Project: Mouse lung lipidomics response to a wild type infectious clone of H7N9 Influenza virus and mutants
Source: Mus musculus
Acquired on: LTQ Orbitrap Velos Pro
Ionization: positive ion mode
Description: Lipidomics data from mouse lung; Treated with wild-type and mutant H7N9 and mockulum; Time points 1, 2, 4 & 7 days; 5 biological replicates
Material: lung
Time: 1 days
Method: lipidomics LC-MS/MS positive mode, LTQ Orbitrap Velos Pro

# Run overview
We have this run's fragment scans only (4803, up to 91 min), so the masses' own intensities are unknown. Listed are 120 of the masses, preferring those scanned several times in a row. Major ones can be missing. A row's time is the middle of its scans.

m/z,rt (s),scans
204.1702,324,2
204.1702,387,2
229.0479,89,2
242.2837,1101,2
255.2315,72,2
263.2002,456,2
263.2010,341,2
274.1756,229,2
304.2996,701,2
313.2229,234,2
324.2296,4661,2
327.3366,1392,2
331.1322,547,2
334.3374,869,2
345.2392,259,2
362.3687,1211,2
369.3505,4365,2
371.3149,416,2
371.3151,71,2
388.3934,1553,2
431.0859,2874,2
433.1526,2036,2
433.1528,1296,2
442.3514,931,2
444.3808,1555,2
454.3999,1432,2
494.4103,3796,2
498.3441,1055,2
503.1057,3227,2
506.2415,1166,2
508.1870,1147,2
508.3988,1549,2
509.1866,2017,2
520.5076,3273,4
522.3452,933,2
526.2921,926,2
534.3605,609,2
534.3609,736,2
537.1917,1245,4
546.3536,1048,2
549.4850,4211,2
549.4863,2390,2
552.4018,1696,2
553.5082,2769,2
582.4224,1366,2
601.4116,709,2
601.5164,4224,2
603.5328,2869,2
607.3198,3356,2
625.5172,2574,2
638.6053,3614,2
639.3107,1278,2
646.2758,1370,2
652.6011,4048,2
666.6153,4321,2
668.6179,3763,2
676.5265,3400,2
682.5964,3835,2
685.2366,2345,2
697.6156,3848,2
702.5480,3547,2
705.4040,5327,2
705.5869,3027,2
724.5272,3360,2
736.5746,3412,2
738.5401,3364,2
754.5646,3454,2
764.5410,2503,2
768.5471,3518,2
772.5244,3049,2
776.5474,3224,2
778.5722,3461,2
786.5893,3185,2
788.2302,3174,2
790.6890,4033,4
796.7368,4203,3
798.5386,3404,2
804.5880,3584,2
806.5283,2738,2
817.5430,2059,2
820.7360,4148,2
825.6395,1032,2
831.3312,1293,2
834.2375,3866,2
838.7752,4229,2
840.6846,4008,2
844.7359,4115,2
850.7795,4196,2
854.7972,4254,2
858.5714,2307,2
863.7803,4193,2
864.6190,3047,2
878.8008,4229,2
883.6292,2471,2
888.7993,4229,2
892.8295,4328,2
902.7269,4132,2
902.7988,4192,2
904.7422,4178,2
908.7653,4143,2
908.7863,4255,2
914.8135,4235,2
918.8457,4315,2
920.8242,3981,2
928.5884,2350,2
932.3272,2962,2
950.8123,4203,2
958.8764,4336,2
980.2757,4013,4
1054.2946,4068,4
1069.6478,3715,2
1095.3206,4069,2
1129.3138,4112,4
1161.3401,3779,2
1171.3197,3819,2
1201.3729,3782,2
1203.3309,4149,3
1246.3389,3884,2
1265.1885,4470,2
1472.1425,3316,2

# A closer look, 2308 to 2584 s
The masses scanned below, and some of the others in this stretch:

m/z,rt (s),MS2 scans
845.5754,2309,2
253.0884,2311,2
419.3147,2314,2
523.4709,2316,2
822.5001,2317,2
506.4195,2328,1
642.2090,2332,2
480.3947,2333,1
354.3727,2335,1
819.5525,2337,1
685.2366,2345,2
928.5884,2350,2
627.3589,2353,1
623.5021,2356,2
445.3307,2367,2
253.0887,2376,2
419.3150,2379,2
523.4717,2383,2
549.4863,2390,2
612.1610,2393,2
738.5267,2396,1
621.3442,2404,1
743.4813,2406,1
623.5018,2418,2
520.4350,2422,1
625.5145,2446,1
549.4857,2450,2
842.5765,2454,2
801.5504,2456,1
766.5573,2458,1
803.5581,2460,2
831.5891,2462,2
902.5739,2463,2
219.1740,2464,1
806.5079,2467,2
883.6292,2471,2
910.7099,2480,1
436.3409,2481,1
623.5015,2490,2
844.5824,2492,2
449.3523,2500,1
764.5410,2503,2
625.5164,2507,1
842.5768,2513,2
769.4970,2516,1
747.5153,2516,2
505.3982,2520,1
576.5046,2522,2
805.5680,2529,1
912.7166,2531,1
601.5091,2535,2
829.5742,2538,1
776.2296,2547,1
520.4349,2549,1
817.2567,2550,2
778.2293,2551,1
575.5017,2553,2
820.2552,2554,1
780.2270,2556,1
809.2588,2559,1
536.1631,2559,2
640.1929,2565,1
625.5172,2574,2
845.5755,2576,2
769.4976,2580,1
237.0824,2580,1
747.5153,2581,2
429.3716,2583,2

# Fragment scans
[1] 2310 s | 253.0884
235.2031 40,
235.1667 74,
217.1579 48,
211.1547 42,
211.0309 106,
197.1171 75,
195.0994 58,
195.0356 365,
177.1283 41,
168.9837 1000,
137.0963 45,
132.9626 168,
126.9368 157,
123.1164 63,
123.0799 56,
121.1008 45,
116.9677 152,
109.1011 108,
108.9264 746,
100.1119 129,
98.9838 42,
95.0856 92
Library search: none. No formula scored well. By mass alone: 123.1164 C9H15+, 109.1011 C8H13+, 95.0856 C7H11+.

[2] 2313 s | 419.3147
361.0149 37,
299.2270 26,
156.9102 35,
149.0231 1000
Likely formula C26H42O4 ([M+H]+, ion C26H43O4+). (p = 0.77). Likely class: Benzene and substituted derivatives.
Annotated peaks:
- 149.0231 = C8H5O3+
Chance of each structure for C26H42O4 [M+H]+:
- Diisononyl phthalate, CC(C)CCCCCCOC(=O)c1ccccc1C(=O)OCCCCCCC(C)C: 27%
- Octyl decyl phthalate, CCCCCCCCCCOC(=O)c1ccccc1C(=O)OCCCCCCCC: 5%
- 2-O-(5-methylhexyl) 1-O-undecyl benzene-1,2-dicarboxylate, CCCCCCCCCCCOC(=O)c1ccccc1C(=O)OCCCCC(C)C: 4%
- Dinonyl phthalate, CCCCCCCCCOC(=O)c1ccccc1C(=O)OCCCCCCCCC: 4%
- 1-O-dodecyl 2-O-(4-methylpentyl) benzene-1,2-dicarboxylate, CCCCCCCCCCCCOC(=O)c1ccccc1C(=O)OCCCC(C)C: 4%
- other: 56%

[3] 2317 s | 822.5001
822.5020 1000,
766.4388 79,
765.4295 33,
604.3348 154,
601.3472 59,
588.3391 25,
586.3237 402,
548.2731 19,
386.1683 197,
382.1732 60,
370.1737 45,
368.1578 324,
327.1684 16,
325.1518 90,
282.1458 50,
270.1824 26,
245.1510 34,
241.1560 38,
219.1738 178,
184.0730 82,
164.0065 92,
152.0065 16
Likely formula C48H69N3O7 ([M+Na]+, ion C48H69N3NaO7+). (p = 0.89).
Annotated peaks:
- 164.0065 = C4H3N3NaO3+
- 219.1738 = C15H23O+
- 241.1560 = C15H22NaO+
- 245.1510 = C14H22NaO2+
- 270.1824 = C16H25NNaO+
- 325.1518 = C17H22N2NaO3+
- 368.1578 = C18H23N3NaO4+
- 370.1737 = C18H25N3NaO4+
- 382.1732 = C19H25N3NaO4+
- 386.1683 = C18H25N3NaO5+
- 586.3237 = C33H45N3NaO5+
- 588.3391 = C33H47N3NaO5+
- 601.3472 = C36H50NaO6+
- 604.3348 = C33H47N3NaO6+
- 766.4388 = C44H61N3NaO7+ (C4H8 lost)
- 822.5020 = C48H69N3NaO7+ (precursor)
Chance of each structure for C48H69N3O7 [M+Na]+:
- CC(C)(C)c1cc(Cn2c(=O)n(Cc3cc(C(C)(C)C)c(O)c(C(C)(C)C)c3)c(=O)n(Cc3cc(C(C)(C)C)c(O)c(C(C)(C)CO)c3)c2=O)cc(C(C)(C)C)c1O (in silico): 7%
- CC(C)(C)c1cc(Cn2c(=O)n(Cc3cc(C(C)(C)C)c(O)c(C(C)(C)C)c3)c(=O)n(C(O)c3cc(C(C)(C)C)c(O)c(C(C)(C)C)c3)c2=O)cc(C(C)(C)C)c1O (in silico): 4%
- CC(C)(C)c1cc(Cn2c(=O)n(Cc3cc(C(C)(C)C)c(O)c(C(C)(C)C)c3)c(=O)n(Cc3cc(C(C)(C)C)c(O)c(C(C)(C)C)c3O)c2=O)cc(C(C)(C)C)c1O (in silico): 4%
- other: 85%

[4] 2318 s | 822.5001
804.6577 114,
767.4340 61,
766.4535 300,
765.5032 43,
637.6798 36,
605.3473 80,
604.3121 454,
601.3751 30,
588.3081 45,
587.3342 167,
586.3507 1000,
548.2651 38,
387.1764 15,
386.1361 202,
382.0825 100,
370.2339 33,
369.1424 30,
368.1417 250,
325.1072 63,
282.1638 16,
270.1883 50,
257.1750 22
Likely formula C48H69N3O7 ([M+Na]+, ion C48H69N3NaO7+). A better scan would help confirm this. (p = 0.83).
Annotated peaks:
- 325.1072 = C19H17O5+
Chance of each structure for C48H69N3O7 [M+Na]+:
- CC(C)(C)c1cc(Cn2c(=O)n(Cc3cc(C(C)(C)C)c(O)c(C(C)(C)C)c3)c(=O)n(Cc3cc(C(C)(C)C)c(O)c(C(C)(C)CO)c3)c2=O)cc(C(C)(C)C)c1O (in silico): 5%
- CC(C)(C)c1cc(Cn2c(=O)n(Cc3cc(C(C)(C)C)c(O)c(C(C)(C)C)c3)c(=O)n(C(O)c3cc(C(C)(C)C)c(O)c(C(C)(C)C)c3)c2=O)cc(C(C)(C)C)c1O (in silico): 3%
- CC(C)(C)c1cc(Cn2c(=O)n(Cc3cc(C(C)(C)C)c(O)c(C(C)(C)C)c3)c(=O)n(Cc3cc(C(C)(C)C)c(O)c(C(C)(C)C)c3O)c2=O)cc(C(C)(C)C)c1O (in silico): 3%
- other: 89%

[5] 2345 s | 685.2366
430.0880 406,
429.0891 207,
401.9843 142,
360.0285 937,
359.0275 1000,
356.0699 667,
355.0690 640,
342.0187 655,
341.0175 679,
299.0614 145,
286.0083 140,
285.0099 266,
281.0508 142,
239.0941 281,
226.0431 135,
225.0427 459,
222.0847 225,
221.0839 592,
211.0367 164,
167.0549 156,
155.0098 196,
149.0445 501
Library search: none. No formula scored well. By mass alone: 149.0445 C5H9O5+.

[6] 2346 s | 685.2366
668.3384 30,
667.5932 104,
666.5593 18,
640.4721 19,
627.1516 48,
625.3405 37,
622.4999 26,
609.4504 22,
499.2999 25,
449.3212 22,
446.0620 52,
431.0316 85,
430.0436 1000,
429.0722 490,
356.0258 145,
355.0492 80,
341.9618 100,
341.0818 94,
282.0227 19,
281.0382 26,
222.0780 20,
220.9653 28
Likely siloxane background ion. A better scan would help confirm this. (p = 0.93)

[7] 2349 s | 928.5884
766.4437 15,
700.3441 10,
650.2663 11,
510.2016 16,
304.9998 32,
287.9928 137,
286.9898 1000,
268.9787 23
Tentative composition C49H87NO13P+. A better scan would help confirm this. (p = 0.70)

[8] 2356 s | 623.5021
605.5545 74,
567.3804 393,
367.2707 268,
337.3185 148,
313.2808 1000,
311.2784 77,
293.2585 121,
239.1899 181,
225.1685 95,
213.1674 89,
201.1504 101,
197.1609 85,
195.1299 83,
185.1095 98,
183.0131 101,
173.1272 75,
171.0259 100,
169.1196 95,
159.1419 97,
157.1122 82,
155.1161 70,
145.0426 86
Ion formula C41H67O4+; adduct and structure open. A better scan would help confirm this. Much of the strong signal is not assigned to this ion.

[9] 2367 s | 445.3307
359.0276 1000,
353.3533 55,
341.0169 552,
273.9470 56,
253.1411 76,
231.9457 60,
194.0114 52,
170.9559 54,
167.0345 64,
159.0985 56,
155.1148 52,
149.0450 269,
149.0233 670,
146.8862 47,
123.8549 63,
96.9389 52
Likely siloxane background ion. (p = 0.95)

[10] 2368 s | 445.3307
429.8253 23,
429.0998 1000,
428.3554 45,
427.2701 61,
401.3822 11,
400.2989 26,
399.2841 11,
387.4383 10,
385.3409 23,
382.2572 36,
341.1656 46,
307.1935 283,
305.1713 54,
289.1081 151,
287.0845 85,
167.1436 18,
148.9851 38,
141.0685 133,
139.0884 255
Likely siloxane background ion. A better scan would help confirm this. (p = 0.93)

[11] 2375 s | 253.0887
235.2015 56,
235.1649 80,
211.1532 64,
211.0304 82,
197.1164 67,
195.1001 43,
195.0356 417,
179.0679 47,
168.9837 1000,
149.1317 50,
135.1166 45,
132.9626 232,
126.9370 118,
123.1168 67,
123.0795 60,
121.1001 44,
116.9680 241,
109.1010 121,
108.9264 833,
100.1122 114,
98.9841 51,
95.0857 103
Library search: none. No formula scored well. By mass alone: 123.1168 C9H15+, 109.1010 C8H13+, 95.0857 C7H11+.

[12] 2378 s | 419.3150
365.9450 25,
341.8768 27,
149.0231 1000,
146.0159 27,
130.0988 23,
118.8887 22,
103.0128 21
Likely formula C26H42O4 ([M+H]+, ion C26H43O4+). (p = 0.86). Likely class: Benzene and substituted derivatives.
Annotated peaks:
- 149.0231 = C8H5O3+
Chance of each structure for C26H42O4 [M+H]+:
- Diisononyl phthalate, CC(C)CCCCCCOC(=O)c1ccccc1C(=O)OCCCCCCC(C)C: 29%
- Octyl decyl phthalate, CCCCCCCCCCOC(=O)c1ccccc1C(=O)OCCCCCCCC: 4%
- other: 67%

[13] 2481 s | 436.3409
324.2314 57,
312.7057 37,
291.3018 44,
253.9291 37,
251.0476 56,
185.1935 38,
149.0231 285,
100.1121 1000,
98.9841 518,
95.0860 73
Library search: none. No formula scored well. By mass alone: 100.1121 C6H14N+, 95.0860 C7H11+.

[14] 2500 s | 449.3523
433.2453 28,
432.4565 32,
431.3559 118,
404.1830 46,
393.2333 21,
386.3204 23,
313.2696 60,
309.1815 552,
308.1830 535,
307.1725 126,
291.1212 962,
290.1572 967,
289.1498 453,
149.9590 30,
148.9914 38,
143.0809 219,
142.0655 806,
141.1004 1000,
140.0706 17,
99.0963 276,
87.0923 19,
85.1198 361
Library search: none. No formula scored well. By mass alone: 143.0809 C6H11N2O2+, 142.0655 C10H8N+.

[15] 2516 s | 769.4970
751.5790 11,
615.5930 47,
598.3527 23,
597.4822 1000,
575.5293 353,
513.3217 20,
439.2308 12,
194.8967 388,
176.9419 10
Tentative composition C40H75NaO10P+. Another ion of the same compound would help confirm this. (p = 0.76)

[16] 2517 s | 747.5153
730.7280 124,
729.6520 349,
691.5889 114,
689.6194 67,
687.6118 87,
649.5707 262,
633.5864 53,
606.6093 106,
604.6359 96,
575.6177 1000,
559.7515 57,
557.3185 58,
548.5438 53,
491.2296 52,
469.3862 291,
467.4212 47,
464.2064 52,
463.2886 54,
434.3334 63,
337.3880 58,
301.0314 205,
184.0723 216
Tentative composition C40H76O10P+. A better scan would help confirm this. Much of the strong signal is not assigned to this ion.

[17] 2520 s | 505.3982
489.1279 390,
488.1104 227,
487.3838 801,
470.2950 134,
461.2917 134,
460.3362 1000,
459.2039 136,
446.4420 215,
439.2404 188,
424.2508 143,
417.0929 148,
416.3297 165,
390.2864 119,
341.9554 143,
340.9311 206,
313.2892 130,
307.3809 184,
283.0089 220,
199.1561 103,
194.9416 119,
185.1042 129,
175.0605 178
Tentative composition C30H53N2O4+. Much of the strong signal is not assigned to this ion.

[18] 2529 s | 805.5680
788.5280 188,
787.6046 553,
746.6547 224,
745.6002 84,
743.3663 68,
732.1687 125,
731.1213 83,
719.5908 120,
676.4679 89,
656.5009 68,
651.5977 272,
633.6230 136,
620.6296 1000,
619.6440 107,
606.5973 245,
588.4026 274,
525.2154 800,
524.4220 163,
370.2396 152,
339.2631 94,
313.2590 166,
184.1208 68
Tentative composition C42H82N2O10P+.

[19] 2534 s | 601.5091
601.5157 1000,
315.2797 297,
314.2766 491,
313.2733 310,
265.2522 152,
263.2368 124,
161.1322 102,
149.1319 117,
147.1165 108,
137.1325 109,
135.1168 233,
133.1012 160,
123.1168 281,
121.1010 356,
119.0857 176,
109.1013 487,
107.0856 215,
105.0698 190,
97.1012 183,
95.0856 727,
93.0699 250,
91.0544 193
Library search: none. No formula scored well. By mass alone: 161.1322 C12H17+, 149.1319 C11H17+, 147.1165 C11H15+, 137.1325 C10H17+, 135.1168 C10H15+, 133.1012 C10H13+, 123.1168 C9H15+, 121.1010 C9H13+, 119.0857 C9H11+, 109.1013 C8H13+, 107.0856 C8H11+, 105.0698 C8H9+, 97.1012 C7H13+, 95.0856 C7H11+, 93.0699 C7H9+, 91.0544 C7H7+.

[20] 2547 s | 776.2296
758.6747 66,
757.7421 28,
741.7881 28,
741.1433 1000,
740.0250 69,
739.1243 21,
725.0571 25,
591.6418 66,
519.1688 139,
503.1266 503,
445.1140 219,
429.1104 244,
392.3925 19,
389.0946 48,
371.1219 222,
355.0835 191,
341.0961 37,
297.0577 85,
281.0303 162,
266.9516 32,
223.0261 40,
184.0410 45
Likely siloxane background ion. A better scan would help confirm this. (p = 0.93)

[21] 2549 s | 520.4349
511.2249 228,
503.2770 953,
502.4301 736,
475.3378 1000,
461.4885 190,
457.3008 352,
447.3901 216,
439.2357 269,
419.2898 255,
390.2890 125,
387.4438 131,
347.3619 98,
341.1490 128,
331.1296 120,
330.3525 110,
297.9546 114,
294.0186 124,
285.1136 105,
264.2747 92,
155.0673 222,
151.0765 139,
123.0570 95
Tentative composition C32H58NO4+. Much of the strong signal is not assigned to this ion.

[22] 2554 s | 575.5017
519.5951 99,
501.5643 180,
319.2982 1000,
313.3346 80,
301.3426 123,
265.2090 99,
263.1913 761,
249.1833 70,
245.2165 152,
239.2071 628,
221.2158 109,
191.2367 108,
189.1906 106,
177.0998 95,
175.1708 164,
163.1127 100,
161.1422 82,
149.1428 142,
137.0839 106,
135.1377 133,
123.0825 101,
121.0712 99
Tentative composition C37H67O4+.

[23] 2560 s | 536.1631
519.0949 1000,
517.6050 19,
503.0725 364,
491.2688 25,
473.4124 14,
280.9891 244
Likely siloxane background ion. A better scan would help confirm this. (p = 0.93)

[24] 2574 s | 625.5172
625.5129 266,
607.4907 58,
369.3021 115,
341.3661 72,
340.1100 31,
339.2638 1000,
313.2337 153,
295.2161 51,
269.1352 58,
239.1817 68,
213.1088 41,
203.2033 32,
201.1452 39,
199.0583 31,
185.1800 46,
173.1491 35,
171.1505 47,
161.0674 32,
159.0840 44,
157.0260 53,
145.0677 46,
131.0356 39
Ion formula C41H69O4+; adduct and structure open. A better scan would help confirm this. Much of the strong signal is not assigned to this ion.

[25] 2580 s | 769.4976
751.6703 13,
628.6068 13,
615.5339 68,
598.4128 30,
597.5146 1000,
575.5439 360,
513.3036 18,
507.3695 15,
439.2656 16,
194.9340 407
Tentative composition C40H75NaO10P+.
Annotated peaks:
- 615.5339 = C38H72NaO4+

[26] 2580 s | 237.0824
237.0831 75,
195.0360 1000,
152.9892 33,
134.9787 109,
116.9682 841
Likely inorganic or metal-containing ion. (p = 0.93)

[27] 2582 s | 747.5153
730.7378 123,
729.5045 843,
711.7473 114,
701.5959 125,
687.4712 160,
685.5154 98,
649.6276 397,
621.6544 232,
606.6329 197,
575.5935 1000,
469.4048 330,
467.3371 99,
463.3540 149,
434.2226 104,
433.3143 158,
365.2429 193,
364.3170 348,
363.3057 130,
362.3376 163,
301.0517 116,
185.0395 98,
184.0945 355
Tentative composition C40H76O10P+. A better scan would help confirm this.

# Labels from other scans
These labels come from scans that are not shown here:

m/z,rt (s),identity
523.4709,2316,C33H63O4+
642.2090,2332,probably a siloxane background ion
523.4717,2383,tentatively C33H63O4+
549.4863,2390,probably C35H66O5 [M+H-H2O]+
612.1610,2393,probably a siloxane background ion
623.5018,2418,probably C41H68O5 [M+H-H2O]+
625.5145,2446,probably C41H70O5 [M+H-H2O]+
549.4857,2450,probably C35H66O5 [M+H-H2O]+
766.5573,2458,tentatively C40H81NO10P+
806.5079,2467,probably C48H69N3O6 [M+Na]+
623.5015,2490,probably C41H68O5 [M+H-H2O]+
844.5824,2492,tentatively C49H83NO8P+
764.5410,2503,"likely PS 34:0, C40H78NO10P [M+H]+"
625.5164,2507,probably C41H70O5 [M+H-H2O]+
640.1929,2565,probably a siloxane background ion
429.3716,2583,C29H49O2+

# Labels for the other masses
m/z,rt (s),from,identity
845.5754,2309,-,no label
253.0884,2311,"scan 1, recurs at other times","no label (perhaps background, or a peak's tail)"
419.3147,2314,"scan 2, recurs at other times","probably C26H42O4 [M+H]+ (perhaps background, or a peak's tail)"
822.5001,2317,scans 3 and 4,probably C48H69N3O7 [M+Na]+
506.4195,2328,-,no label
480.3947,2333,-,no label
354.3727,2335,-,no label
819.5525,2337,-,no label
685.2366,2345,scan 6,probably a siloxane background ion
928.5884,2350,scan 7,tentatively C49H87NO13P+
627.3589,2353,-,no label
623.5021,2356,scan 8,probably C41H67O4+ (the spectrum may be mixed)
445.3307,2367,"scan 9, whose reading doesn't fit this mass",no label
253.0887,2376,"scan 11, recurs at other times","no label (perhaps background, or a peak's tail)"
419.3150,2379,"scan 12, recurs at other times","probably C26H42O4 [M+H]+ (perhaps background, or a peak's tail)"
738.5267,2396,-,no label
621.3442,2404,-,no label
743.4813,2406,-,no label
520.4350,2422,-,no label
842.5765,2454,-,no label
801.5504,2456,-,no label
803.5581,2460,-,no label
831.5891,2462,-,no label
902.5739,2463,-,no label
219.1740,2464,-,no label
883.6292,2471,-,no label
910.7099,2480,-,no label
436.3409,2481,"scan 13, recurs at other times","no label (perhaps background, or a peak's tail)"
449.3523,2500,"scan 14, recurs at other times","no label (perhaps background, or a peak's tail)"
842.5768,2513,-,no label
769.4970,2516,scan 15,tentatively C40H75NaO10P+
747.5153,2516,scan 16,tentatively C40H76O10P+ (the spectrum may be mixed)
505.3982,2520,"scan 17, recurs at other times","tentatively C30H53N2O4+ (the spectrum may be mixed) (perhaps background, or a peak's tail)"
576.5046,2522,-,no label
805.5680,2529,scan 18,tentatively C42H82N2O10P+
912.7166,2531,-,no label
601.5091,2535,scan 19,no label
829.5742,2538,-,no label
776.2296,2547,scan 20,probably a siloxane background ion
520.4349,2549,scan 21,tentatively C32H58NO4+ (the spectrum may be mixed)
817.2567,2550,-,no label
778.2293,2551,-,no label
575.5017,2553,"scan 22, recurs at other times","tentatively C37H67O4+ (perhaps background, or a peak's tail)"
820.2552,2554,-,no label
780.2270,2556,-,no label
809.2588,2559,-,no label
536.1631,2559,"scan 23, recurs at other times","probably a siloxane background ion (perhaps background, or a peak's tail)"
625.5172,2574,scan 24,probably C41H69O4+ (the spectrum may be mixed)
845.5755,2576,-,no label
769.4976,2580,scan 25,tentatively C40H75NaO10P+
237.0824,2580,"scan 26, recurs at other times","probably an inorganic or metal-containing ion (perhaps background, or a peak's tail)"
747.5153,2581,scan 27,tentatively C40H76O10P+